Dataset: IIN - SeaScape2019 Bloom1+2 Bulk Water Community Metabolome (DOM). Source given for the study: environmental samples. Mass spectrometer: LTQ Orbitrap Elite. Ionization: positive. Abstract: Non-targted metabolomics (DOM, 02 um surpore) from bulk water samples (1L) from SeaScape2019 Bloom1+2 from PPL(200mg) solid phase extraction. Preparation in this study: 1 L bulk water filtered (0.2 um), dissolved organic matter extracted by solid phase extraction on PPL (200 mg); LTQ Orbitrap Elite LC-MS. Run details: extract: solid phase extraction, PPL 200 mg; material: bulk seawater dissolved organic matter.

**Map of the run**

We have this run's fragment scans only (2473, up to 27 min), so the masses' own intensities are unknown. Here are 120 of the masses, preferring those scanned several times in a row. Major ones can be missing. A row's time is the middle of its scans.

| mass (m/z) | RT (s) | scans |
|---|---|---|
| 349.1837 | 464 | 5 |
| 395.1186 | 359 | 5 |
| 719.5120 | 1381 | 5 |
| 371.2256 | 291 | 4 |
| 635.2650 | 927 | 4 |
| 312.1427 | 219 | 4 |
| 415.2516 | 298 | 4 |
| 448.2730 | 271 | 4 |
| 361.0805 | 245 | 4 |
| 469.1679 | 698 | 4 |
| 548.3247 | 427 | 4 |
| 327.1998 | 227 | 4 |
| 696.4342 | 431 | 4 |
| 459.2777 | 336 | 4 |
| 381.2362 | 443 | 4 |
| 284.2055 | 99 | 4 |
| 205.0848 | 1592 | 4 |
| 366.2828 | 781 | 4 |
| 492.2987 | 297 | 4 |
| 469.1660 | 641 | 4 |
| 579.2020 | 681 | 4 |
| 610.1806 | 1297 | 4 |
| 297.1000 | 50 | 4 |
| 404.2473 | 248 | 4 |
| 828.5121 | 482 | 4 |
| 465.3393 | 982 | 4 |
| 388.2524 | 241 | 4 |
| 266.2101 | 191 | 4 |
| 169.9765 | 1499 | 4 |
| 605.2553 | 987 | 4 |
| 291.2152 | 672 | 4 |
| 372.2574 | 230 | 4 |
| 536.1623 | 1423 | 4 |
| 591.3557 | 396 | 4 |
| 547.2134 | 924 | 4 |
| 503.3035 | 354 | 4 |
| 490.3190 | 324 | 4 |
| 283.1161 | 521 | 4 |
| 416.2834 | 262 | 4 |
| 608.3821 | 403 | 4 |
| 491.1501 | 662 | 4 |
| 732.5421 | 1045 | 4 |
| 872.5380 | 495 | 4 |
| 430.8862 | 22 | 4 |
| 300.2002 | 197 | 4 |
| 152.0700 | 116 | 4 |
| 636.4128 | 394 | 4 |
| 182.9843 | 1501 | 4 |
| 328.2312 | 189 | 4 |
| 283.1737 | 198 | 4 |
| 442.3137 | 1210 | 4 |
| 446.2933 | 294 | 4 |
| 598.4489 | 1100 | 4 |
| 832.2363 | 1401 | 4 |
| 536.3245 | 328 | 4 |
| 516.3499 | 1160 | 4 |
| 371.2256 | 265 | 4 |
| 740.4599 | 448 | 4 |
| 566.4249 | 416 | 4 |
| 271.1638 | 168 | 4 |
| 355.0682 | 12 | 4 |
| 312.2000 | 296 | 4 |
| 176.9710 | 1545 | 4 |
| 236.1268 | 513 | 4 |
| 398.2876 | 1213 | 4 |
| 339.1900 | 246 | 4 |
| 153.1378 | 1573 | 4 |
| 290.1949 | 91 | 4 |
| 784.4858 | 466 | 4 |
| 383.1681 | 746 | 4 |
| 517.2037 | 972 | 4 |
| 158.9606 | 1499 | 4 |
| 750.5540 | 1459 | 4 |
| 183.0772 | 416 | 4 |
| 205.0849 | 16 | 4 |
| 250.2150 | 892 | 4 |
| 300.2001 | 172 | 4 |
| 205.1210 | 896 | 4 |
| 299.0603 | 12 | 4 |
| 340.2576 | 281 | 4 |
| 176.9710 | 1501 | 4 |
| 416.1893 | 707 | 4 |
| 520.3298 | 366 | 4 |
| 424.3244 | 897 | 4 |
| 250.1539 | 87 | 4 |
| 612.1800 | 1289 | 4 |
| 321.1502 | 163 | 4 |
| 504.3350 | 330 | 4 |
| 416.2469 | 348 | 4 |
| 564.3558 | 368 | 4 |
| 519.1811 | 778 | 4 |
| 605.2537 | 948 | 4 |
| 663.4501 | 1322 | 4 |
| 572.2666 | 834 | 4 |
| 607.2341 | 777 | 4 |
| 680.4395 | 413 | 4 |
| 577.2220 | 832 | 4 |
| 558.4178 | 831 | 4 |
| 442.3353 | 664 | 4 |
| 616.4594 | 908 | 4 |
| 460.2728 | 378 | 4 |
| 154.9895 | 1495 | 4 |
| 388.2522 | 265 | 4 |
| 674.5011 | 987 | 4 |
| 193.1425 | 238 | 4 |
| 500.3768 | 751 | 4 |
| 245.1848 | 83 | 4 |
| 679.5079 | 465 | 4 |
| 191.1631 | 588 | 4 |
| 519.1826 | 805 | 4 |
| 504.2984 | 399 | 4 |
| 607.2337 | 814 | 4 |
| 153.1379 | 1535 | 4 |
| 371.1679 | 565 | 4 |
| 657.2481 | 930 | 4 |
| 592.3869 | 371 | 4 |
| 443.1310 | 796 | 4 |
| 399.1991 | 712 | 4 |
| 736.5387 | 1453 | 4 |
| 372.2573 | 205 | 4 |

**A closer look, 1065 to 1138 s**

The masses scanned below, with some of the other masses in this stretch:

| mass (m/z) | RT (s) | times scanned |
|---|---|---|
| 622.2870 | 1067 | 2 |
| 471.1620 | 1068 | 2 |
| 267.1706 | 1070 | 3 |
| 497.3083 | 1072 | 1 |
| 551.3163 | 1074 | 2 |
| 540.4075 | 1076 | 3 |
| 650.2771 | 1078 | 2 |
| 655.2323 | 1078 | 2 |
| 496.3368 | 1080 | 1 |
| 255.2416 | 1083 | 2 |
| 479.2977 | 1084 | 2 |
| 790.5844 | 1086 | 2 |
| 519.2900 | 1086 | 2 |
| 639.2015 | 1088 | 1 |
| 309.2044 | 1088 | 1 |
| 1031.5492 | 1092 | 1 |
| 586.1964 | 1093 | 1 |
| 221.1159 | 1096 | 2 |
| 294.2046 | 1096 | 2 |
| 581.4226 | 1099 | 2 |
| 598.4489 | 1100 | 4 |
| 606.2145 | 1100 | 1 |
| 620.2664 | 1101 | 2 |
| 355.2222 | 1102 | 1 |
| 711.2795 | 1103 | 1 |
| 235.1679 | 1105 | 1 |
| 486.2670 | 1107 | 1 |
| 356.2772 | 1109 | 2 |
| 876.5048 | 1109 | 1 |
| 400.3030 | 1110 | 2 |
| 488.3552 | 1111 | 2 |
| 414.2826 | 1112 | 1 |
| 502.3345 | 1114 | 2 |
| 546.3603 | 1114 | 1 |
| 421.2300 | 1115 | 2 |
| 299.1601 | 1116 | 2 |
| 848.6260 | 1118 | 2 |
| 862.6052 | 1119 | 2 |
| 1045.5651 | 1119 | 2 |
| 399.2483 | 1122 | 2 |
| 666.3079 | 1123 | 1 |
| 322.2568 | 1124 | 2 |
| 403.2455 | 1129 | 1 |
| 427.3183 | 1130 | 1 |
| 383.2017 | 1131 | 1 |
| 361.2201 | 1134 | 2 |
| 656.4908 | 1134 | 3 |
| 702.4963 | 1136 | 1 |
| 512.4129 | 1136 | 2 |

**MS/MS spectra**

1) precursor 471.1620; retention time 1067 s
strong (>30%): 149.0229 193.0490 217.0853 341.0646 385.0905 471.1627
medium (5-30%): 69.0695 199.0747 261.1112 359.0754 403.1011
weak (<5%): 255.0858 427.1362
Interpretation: Level 4: C25H27O9+.
Fragment ions:
- m/z 471.1627 precursor
- m/z 403.1011 C20H19O9+ loss of C5H8
- m/z 385.0905 C20H17O8+ loss of C5H10O
- m/z 359.0754 C18H15O8+
- m/z 341.0646 C18H13O7+
- m/z 261.1112 C15H17O4+
- m/z 217.0853 C13H13O3+
- m/z 199.0747 C13H11O2+
- m/z 193.0490 C10H9O4+
- m/z 149.0229 C8H5O3+
- m/z 69.0695 C5H9+

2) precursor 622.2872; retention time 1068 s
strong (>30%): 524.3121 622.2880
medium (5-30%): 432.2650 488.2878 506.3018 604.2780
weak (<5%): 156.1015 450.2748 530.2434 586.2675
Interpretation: C36H43F2NO4P+ fits the precursor's mass; [M+H]+ of C36H42F2NO4P. Structure not assigned.
Fragment ions:
- m/z 622.2880 precursor
- m/z 604.2780 C36H41F2NO3P+ loss of H2O
- m/z 524.3121 C36H40F2N+ loss of H3PO4

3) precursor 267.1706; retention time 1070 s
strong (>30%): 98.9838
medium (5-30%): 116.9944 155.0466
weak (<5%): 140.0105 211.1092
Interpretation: C12H27O4P, seen as [M+H]+; assigned to Tributyl phosphate, CCCCOP(=O)(OCCCC)OCCCC. Likely class: Organic phosphoric acids and derivatives.
Fragment ions:
- m/z 155.0466 C4H12O4P+
- m/z 98.9838 H4O4P+
Possible structures for C12H27O4P [M+H]+ (probability):
- Tributyl phosphate, CCCCOP(=O)(OCCCC)OCCCC (0.90)
- none of these (0.10)

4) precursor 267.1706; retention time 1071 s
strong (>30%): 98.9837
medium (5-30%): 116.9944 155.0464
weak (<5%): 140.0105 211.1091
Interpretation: C12H27O4P, seen as [M+H]+; assigned to Tributyl phosphate, CCCCOP(=O)(OCCCC)OCCCC. Likely class: Organic phosphoric acids and derivatives.
Fragment ions:
- m/z 155.0464 C4H12O4P+
- m/z 98.9837 H4O4P+
Possible structures for C12H27O4P [M+H]+ (probability):
- Tributyl phosphate, CCCCOP(=O)(OCCCC)OCCCC (0.90)
- none of these (0.10)

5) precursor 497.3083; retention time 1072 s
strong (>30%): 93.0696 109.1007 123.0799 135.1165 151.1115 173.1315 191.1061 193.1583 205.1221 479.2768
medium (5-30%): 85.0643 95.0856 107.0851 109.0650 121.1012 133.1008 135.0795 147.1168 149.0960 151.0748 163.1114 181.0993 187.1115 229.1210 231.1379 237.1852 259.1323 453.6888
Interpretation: Tentative composition C27H45O8+.
Fragment ions:
- m/z 259.1323 C16H19O3+
- m/z 231.1379 C15H19O2+
- m/z 229.1210 C15H17O2+
- m/z 205.1221 C13H17O2+
- m/z 193.1583 C13H21O+
- m/z 191.1061 C12H15O2+
- m/z 187.1115 C13H15O+
- m/z 173.1315 C13H17+
- m/z 163.1114 C11H15O+
- m/z 151.1115 C10H15O+
- m/z 151.0748 C9H11O2+
- m/z 149.0960 C10H13O+
- m/z 147.1168 C11H15+
- m/z 135.1165 C10H15+
- m/z 135.0795 C9H11O+
- m/z 133.1008 C10H13+
- m/z 123.0799 C8H11O+
- m/z 121.1012 C9H13+
- m/z 109.1007 C8H13+
- m/z 109.0650 C7H9O+
- m/z 107.0851 C8H11+
- m/z 95.0856 C7H11+
- m/z 93.0696 C7H9+
- m/z 85.0643 C5H9O+

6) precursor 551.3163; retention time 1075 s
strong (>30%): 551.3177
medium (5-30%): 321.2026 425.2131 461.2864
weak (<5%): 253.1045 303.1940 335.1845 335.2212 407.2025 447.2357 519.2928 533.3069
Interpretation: Likely formula C28H48O9 ([M+Na]+, ion C28H48NaO9+).
Fragment ions:
- m/z 551.3177 precursor
- m/z 533.3069 C28H46NaO8+ loss of H2O
- m/z 519.2928 C27H44NaO8+ loss of CH4O
- m/z 461.2864 C25H42NaO6+ loss of C3H6O3
- m/z 425.2131 C20H34NaO8+
- m/z 407.2025 C20H32NaO7+
- m/z 335.1845 C19H27O5+
- m/z 321.2026 C17H30NaO4+
- m/z 303.1940 C19H27O3+
- m/z 253.1045 C11H18NaO5+

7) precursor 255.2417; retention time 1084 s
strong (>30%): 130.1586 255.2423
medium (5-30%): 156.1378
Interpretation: Likely formula C15H30N2O ([M+H]+, ion C15H31N2O+). Likely class: Organic carbonic acids and derivatives.
Fragment ions:
- m/z 255.2423 precursor
- m/z 156.1378 C9H18NO+ loss of C6H13N
- m/z 130.1586 C8H20N+
Possible structures for C15H30N2O [M+H]+ (probability):
- 1,1-dibutyl-3-cyclohexylurea, CCCCN(CCCC)C(=O)NC1CCCCC1 (0.32)
- 3-cyclohexyl-1,1-bis(2-methylpropyl)urea, CC(C)CN(CC(C)C)C(=O)NC1CCCCC1 (0.17)
- none of these (0.51)

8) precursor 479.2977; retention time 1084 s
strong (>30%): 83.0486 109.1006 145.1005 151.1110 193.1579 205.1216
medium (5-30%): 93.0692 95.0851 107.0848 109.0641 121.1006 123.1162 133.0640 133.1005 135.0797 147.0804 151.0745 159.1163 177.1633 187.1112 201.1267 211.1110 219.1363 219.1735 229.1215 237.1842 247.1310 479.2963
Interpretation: The ion is C27H43O7+.
Fragment ions:
- m/z 479.2963 precursor
- m/z 237.1842 C15H25O2+
- m/z 229.1215 C15H17O2+
- m/z 219.1735 C15H23O+
- m/z 219.1363 C14H19O2+
- m/z 211.1110 C15H15O+
- m/z 205.1216 C13H17O2+
- m/z 201.1267 C14H17O+
- m/z 193.1579 C13H21O+
- m/z 187.1112 C13H15O+
- m/z 177.1633 C13H21+
- m/z 159.1163 C12H15+
- m/z 151.1110 C10H15O+
- m/z 151.0745 C9H11O2+
- m/z 147.0804 C10H11O+
- m/z 145.1005 C11H13+
- m/z 135.0797 C9H11O+
- m/z 133.1005 C10H13+
- m/z 133.0640 C9H9O+
- m/z 123.1162 C9H15+
- m/z 121.1006 C9H13+
- m/z 109.1006 C8H13+
- m/z 109.0641 C7H9O+
- m/z 107.0848 C8H11+
- m/z 95.0851 C7H11+
- m/z 93.0692 C7H9+
- m/z 83.0486 C5H7O+

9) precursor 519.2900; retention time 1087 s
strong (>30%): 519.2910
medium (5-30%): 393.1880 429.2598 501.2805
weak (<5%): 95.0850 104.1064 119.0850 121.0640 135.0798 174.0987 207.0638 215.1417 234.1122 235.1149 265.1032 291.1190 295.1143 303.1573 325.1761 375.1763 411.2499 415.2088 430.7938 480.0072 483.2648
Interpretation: Likely formula C27H44O8 ([M+Na]+, ion C27H44NaO8+).
Fragment ions:
- m/z 519.2910 precursor
- m/z 501.2805 C27H42NaO7+ loss of H2O
- m/z 429.2598 C24H38NaO5+ loss of C3H6O3
- m/z 411.2499 C24H36NaO4+
- m/z 375.1763 C19H28NaO6+
- m/z 325.1761 C19H26NaO3+
- m/z 303.1573 C18H23O4+
- m/z 295.1143 C13H20NaO6+
- m/z 291.1190 C14H20NaO5+
- m/z 135.0798 C9H11O+
- m/z 119.0850 C9H11+
- m/z 95.0850 C7H11+

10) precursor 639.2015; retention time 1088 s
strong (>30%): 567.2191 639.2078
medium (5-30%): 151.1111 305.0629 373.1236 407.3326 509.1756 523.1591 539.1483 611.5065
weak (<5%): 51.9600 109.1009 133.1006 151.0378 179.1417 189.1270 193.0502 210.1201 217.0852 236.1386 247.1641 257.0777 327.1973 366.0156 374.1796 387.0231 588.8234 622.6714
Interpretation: Fragments with one fitting formula: 151.1111 C10H15O+, 133.1006 C10H13+, 109.1009 C8H13+.

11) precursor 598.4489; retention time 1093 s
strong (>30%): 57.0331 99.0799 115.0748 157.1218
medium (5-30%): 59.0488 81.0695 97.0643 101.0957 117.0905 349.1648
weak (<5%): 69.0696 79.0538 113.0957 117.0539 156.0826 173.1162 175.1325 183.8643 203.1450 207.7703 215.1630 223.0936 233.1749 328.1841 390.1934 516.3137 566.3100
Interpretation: Likely formula C30H60O10 ([M+NH4]+, ion C30H64NO10+). Likely class: Organooxygen compounds.
Fragment ions:
- m/z 233.1749 C12H25O4+
- m/z 215.1630 C12H23O3+
- m/z 157.1218 C9H17O2+
- m/z 117.0905 C6H13O2+
- m/z 115.0748 C6H11O2+
- m/z 101.0957 C6H13O+
- m/z 99.0799 C6H11O+
- m/z 97.0643 C6H9O+
- m/z 81.0695 C6H9+
- m/z 59.0488 C3H7O+
- m/z 57.0331 C3H5O+
Possible structures for C30H60O10 [M+NH4]+ (probability):
- C=CCOCC(C)OCC(C)OCC(C)OCC(C)OCC(C)OCC(C)OCC(C)OCC(C)OCC(C)O (in silico) (0.18)
- C=CCOC(C)COC(C)COC(C)COC(C)COC(C)COC(C)COC(C)COC(C)COC(C)CO (in silico) (0.05)
- none of these (0.77)

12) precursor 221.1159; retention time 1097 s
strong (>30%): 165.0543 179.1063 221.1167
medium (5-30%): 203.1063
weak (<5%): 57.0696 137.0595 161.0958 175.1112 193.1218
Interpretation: The ion is C13H17O3+.
Fragment ions:
- m/z 221.1167 precursor
- m/z 203.1063 C13H15O2+ loss of H2O
- m/z 193.1218 C12H17O2+ loss of CO
- m/z 179.1063 C11H15O2+ loss of C2H2O
- m/z 165.0543 C9H9O3+ loss of C4H8
- m/z 161.0958 C11H13O+ loss of C2H4O2

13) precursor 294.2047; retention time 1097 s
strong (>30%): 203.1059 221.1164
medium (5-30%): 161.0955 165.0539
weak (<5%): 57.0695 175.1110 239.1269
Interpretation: The ion is C17H28NO3+. Likely class: Benzene and substituted derivatives.
Fragment ions:
- m/z 221.1164 C13H17O3+ loss of C4H11N
- m/z 175.1110 C12H15O+
- m/z 165.0539 C9H9O3+
- m/z 161.0955 C11H13O+

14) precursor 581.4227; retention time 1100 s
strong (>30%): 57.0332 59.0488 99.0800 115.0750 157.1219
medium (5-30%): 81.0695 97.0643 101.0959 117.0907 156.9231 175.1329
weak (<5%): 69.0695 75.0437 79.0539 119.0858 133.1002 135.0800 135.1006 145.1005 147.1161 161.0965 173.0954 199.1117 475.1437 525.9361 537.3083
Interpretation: Appears at about the same time as scan 11, and together they fit one molecule, C30H60O10, as [M+NH4]+ there and [M+H]+ here. The ion is then C30H61O10+.
Fragment ions:
- m/z 175.1329 C9H19O3+
- m/z 157.1219 C9H17O2+
- m/z 117.0907 C6H13O2+
- m/z 115.0750 C6H11O2+
- m/z 101.0959 C6H13O+
- m/z 99.0800 C6H11O+
- m/z 97.0643 C6H9O+
- m/z 81.0695 C6H9+
- m/z 59.0488 C3H7O+
- m/z 57.0332 C3H5O+

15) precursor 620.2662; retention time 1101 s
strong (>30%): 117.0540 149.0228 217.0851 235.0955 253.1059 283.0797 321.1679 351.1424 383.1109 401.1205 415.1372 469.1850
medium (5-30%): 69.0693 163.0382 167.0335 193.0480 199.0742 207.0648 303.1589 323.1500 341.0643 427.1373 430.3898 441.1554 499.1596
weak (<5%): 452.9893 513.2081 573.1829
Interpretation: Likely formula C31H38O12 ([M+NH4]+, ion C31H42NO12+).
Fragment ions:
- m/z 469.1850 C26H29O8+
- m/z 427.1373 C23H23O8+
- m/z 415.1372 C22H23O8+
- m/z 401.1205 C21H21O8+
- m/z 383.1109 C21H19O7+
- m/z 351.1424 C18H23O7+
- m/z 341.0643 C18H13O7+
- m/z 321.1679 C18H25O5+
- m/z 303.1589 C18H23O4+
- m/z 283.0797 C13H15O7+
- m/z 253.1059 C13H17O5+
- m/z 235.0955 C13H15O4+
- m/z 217.0851 C13H13O3+
- m/z 207.0648 C11H11O4+
- m/z 199.0742 C13H11O2+
- m/z 193.0480 C10H9O4+
- m/z 167.0335 C8H7O4+
- m/z 163.0382 C9H7O3+
- m/z 149.0228 C8H5O3+
- m/z 117.0540 C5H9O3+
- m/z 69.0693 C5H9+

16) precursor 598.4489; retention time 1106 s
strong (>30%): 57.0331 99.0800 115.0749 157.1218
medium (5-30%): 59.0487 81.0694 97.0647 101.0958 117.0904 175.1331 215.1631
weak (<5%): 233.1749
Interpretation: Likely formula C30H60O10 ([M+NH4]+, ion C30H64NO10+). Likely class: Organooxygen compounds.
Fragment ions:
- m/z 215.1631 C12H23O3+
- m/z 175.1331 C9H19O3+
- m/z 157.1218 C9H17O2+
- m/z 117.0904 C6H13O2+
- m/z 115.0749 C6H11O2+
- m/z 101.0958 C6H13O+
- m/z 99.0800 C6H11O+
- m/z 97.0647 C6H9O+
- m/z 81.0694 C6H9+
- m/z 59.0487 C3H7O+
- m/z 57.0331 C3H5O+
Possible structures for C30H60O10 [M+NH4]+ (probability):
- C=CCOCC(C)OCC(C)OCC(C)OCC(C)OCC(C)OCC(C)OCC(C)OCC(C)OCC(C)O (in silico) (0.18)
- C=CCOC(C)COC(C)COC(C)COC(C)COC(C)COC(C)COC(C)COC(C)COC(C)CO (in silico) (0.05)
- none of these (0.77)

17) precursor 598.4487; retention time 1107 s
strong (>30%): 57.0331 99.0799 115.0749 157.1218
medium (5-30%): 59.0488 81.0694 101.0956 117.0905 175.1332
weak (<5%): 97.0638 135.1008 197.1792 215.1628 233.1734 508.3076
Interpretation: Likely formula C30H60O10 ([M+NH4]+, ion C30H64NO10+).
Fragment ions:
- m/z 175.1332 C9H19O3+
- m/z 157.1218 C9H17O2+
- m/z 117.0905 C6H13O2+
- m/z 115.0749 C6H11O2+
- m/z 101.0956 C6H13O+
- m/z 99.0799 C6H11O+
- m/z 97.0638 C6H9O+
- m/z 81.0694 C6H9+
- m/z 59.0488 C3H7O+
- m/z 57.0331 C3H5O+
Possible structures for C30H60O10 [M+NH4]+ (probability):
- C=CCOCC(C)OCC(C)OCC(C)OCC(C)OCC(C)OCC(C)OCC(C)OCC(C)OCC(C)O (in silico) (0.18)
- C=CCOC(C)COC(C)COC(C)COC(C)COC(C)COC(C)COC(C)COC(C)COC(C)CO (in silico) (0.05)
- none of these (0.77)

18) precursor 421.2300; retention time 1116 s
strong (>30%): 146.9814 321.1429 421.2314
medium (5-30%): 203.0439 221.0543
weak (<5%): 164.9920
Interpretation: Level 3: related to the [M+Na]+ ion of a known compound, CCCCOCCOP(=O)(OCCOCCCC)OCCOCCC(C)O, with -O (-15.9949 Da). Likely C18H39O7P, observed as [M+Na]+. Reads as one oxygen fewer (a deoxy form). The formula is firmer than the structure.
Fragment ions:
- m/z 421.2314 precursor
- m/z 321.1429 C12H27NaO6P+
- m/z 221.0543 C6H15NaO5P+
- m/z 203.0439 C6H13NaO4P+
- m/z 164.9920 C2H7NaO5P+
- m/z 146.9814 C2H5NaO4P+

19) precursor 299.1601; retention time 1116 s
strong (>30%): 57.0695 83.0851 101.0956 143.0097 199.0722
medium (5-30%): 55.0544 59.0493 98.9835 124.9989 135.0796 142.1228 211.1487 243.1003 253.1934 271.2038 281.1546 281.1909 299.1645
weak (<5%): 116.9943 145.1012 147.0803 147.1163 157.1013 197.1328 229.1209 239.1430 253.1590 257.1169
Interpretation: Formula C12H27O6P, ion [M+H]+. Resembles Bis(2-butoxyethyl) hydrogen phosphate (C(COP(=O)(O)OCCOCCCC)OCCCC) but not peak for peak; possibly an isomer.
Fragment ions:
- m/z 199.0722 C6H16O5P+
- m/z 143.0097 C2H8O5P+
- m/z 101.0956 C6H13O+
- m/z 98.9835 H4O4P+
- m/z 83.0851 C6H11+
- m/z 59.0493 C3H7O+
- m/z 57.0695 C4H9+
- m/z 55.0544 C4H7+

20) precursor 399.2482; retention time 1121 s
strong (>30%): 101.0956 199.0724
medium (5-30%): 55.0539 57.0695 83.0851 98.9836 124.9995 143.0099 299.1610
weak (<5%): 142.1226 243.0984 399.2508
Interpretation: Neutral formula C18H39O7P ([M+H]+); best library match Tri(butoxyethyl)phosphate, SMILES C(CC)COCCOP(=O)(OCCOCCCC)OCCOCCCC. Stereochemistry is not determined. Compound class: Organic acids and derivatives / Organic phosphoric acids and derivatives.
Fragment ions:
- m/z 399.2508 precursor
- m/z 299.1610 C12H28O6P+
- m/z 243.0984 C8H20O6P+
- m/z 199.0724 C6H16O5P+
- m/z 143.0099 C2H8O5P+
- m/z 124.9995 C2H6O4P+
- m/z 101.0956 C6H13O+
- m/z 98.9836 H4O4P+
- m/z 83.0851 C6H11+
- m/z 57.0695 C4H9+

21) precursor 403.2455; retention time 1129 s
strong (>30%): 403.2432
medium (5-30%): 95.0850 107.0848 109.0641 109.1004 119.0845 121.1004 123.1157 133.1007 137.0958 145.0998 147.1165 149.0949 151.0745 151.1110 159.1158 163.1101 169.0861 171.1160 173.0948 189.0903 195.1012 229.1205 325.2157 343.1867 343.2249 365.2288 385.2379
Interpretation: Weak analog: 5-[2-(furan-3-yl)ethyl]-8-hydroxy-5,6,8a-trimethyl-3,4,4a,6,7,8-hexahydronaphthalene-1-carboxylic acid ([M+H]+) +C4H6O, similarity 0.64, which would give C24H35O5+. Losses from the precursor: C2H4O2 to 343.2249. Fragments with one fitting formula: 171.1160 C13H15+, 159.1158 C12H15+, 151.1110 C10H15O+, 147.1165 C11H15+, 137.0958 C9H13O+, 133.1007 C10H13+, 121.1004 C9H13+, 109.1004 C8H13+, 109.0641 C7H9O+, 107.0848 C8H11+, 95.0850 C7H11+.

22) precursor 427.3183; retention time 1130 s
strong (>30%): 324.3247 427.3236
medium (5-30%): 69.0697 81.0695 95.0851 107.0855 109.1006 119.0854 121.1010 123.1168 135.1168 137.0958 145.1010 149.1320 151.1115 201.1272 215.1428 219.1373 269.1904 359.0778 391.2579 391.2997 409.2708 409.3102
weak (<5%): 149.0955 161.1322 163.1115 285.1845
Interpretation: Fragments with one fitting formula: 151.1115 C10H15O+, 149.1320 C11H17+, 145.1010 C11H13+, 137.0958 C9H13O+, 135.1168 C10H15+, 123.1168 C9H15+, 121.1010 C9H13+, 119.0854 C9H11+, 109.1006 C8H13+, 107.0855 C8H11+, 95.0851 C7H11+, 81.0695 C6H9+, 69.0697 C5H9+.

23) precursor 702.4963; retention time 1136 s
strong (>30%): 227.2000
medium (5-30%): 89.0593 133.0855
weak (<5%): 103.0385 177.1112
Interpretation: Likely CCCCCCCCCCCC(=O)OCCOCCOCCOCCOCCOCCOCCOCCOCCOCCOCCO or a close isomer (C34H68O13, [M+NH4]+).
Fragment ions:
- m/z 227.2000 C14H27O2+
- m/z 133.0855 C6H13O3+
- m/z 89.0593 C4H9O2+

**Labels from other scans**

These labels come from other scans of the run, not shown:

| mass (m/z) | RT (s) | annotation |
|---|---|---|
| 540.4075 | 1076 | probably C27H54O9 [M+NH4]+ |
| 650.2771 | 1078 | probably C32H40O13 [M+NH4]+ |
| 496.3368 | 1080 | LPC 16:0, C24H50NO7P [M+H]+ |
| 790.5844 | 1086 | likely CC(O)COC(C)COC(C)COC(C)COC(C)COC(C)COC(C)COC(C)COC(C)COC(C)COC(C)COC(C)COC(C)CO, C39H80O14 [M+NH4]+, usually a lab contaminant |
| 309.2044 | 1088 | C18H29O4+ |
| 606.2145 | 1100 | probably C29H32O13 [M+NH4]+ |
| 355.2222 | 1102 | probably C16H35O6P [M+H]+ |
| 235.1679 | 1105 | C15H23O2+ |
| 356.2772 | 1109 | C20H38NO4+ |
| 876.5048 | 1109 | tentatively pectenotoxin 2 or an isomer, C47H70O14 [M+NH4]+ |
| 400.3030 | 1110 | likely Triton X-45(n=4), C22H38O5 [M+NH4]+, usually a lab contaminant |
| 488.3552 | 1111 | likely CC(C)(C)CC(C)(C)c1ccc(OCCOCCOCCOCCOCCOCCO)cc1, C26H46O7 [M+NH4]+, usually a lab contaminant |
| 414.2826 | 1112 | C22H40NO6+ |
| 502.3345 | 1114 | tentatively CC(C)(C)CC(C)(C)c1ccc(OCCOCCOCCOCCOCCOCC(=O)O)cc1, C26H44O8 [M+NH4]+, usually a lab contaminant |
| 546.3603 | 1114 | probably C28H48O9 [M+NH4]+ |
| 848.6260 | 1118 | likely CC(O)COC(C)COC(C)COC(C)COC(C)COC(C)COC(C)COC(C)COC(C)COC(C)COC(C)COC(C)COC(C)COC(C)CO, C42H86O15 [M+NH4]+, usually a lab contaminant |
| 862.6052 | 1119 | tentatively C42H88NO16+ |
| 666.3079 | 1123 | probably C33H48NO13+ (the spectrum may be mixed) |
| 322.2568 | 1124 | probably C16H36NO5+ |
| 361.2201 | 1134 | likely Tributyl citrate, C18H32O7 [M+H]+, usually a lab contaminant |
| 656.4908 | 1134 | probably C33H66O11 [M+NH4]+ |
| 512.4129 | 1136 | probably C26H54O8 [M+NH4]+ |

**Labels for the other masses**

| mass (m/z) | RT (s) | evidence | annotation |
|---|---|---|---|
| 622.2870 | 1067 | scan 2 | probably C36H42F2NO4P [M+H]+ |
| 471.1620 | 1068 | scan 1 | C25H27O9+ |
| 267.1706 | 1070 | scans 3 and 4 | Tributyl phosphate, C12H27O4P [M+H]+, usually a lab contaminant |
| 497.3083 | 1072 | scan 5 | tentatively C27H45O8+ |
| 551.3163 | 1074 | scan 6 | probably C28H48O9 [M+Na]+ |
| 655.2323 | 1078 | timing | probably [M+Na]+ of the molecule that gives 650.2771 (C32H40O13) |
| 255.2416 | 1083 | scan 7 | probably C15H30N2O [M+H]+ |
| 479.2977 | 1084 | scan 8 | C27H43O7+ |
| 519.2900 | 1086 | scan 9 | probably C27H44O8 [M+Na]+ |
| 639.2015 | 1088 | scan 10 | no label |
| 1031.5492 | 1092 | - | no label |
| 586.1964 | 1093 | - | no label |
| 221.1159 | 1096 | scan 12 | C13H17O3+ |
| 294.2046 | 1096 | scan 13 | C17H28NO3+ |
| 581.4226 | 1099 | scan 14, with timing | probably [M+H]+ of the molecule that gives 598.4489 (C30H60O10) |
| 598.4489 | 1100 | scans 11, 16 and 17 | probably C30H60O10 [M+NH4]+ |
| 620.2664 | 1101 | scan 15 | probably C31H38O12 [M+NH4]+ |
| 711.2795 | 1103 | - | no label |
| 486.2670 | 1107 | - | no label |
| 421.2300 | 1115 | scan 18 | probably C18H39O7P [M+Na]+ |
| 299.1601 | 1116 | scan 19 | tentatively Bis(2-butoxyethyl) hydrogen phosphate or an isomer, C12H27O6P [M+H]+, usually a lab contaminant |
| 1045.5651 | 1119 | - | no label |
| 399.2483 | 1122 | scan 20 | putatively Tri(butoxyethyl)phosphate, C18H39O7P [M+H]+, usually a lab contaminant |
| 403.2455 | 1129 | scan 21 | no label |
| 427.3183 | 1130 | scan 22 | no label |
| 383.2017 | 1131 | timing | probably [M+Na]+ of the molecule that gives 361.2201 (likely Tributyl citrate), usually a lab contaminant |
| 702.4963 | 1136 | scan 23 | likely CCCCCCCCCCCC(=O)OCCOCCOCCOCCOCCOCCOCCOCCOCCOCCOCCO or an isomer, C34H68O13 [M+NH4]+, usually a lab contaminant |

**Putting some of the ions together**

- At 1078 s, 2 masses probably come from one molecule, C32H40O13: 650.2771 [M+NH4]+ and 655.2323 [M+Na]+.
- At 1100 s, 2 masses probably come from one molecule, C30H60O10: 598.4489 [M+NH4]+ and 581.4226 [M+H]+.
- At 1134 s, 2 masses probably come from one molecule, likely Tributyl citrate (C18H32O7), usually a lab contaminant: 361.2201 [M+H]+ and 383.2017 [M+Na]+.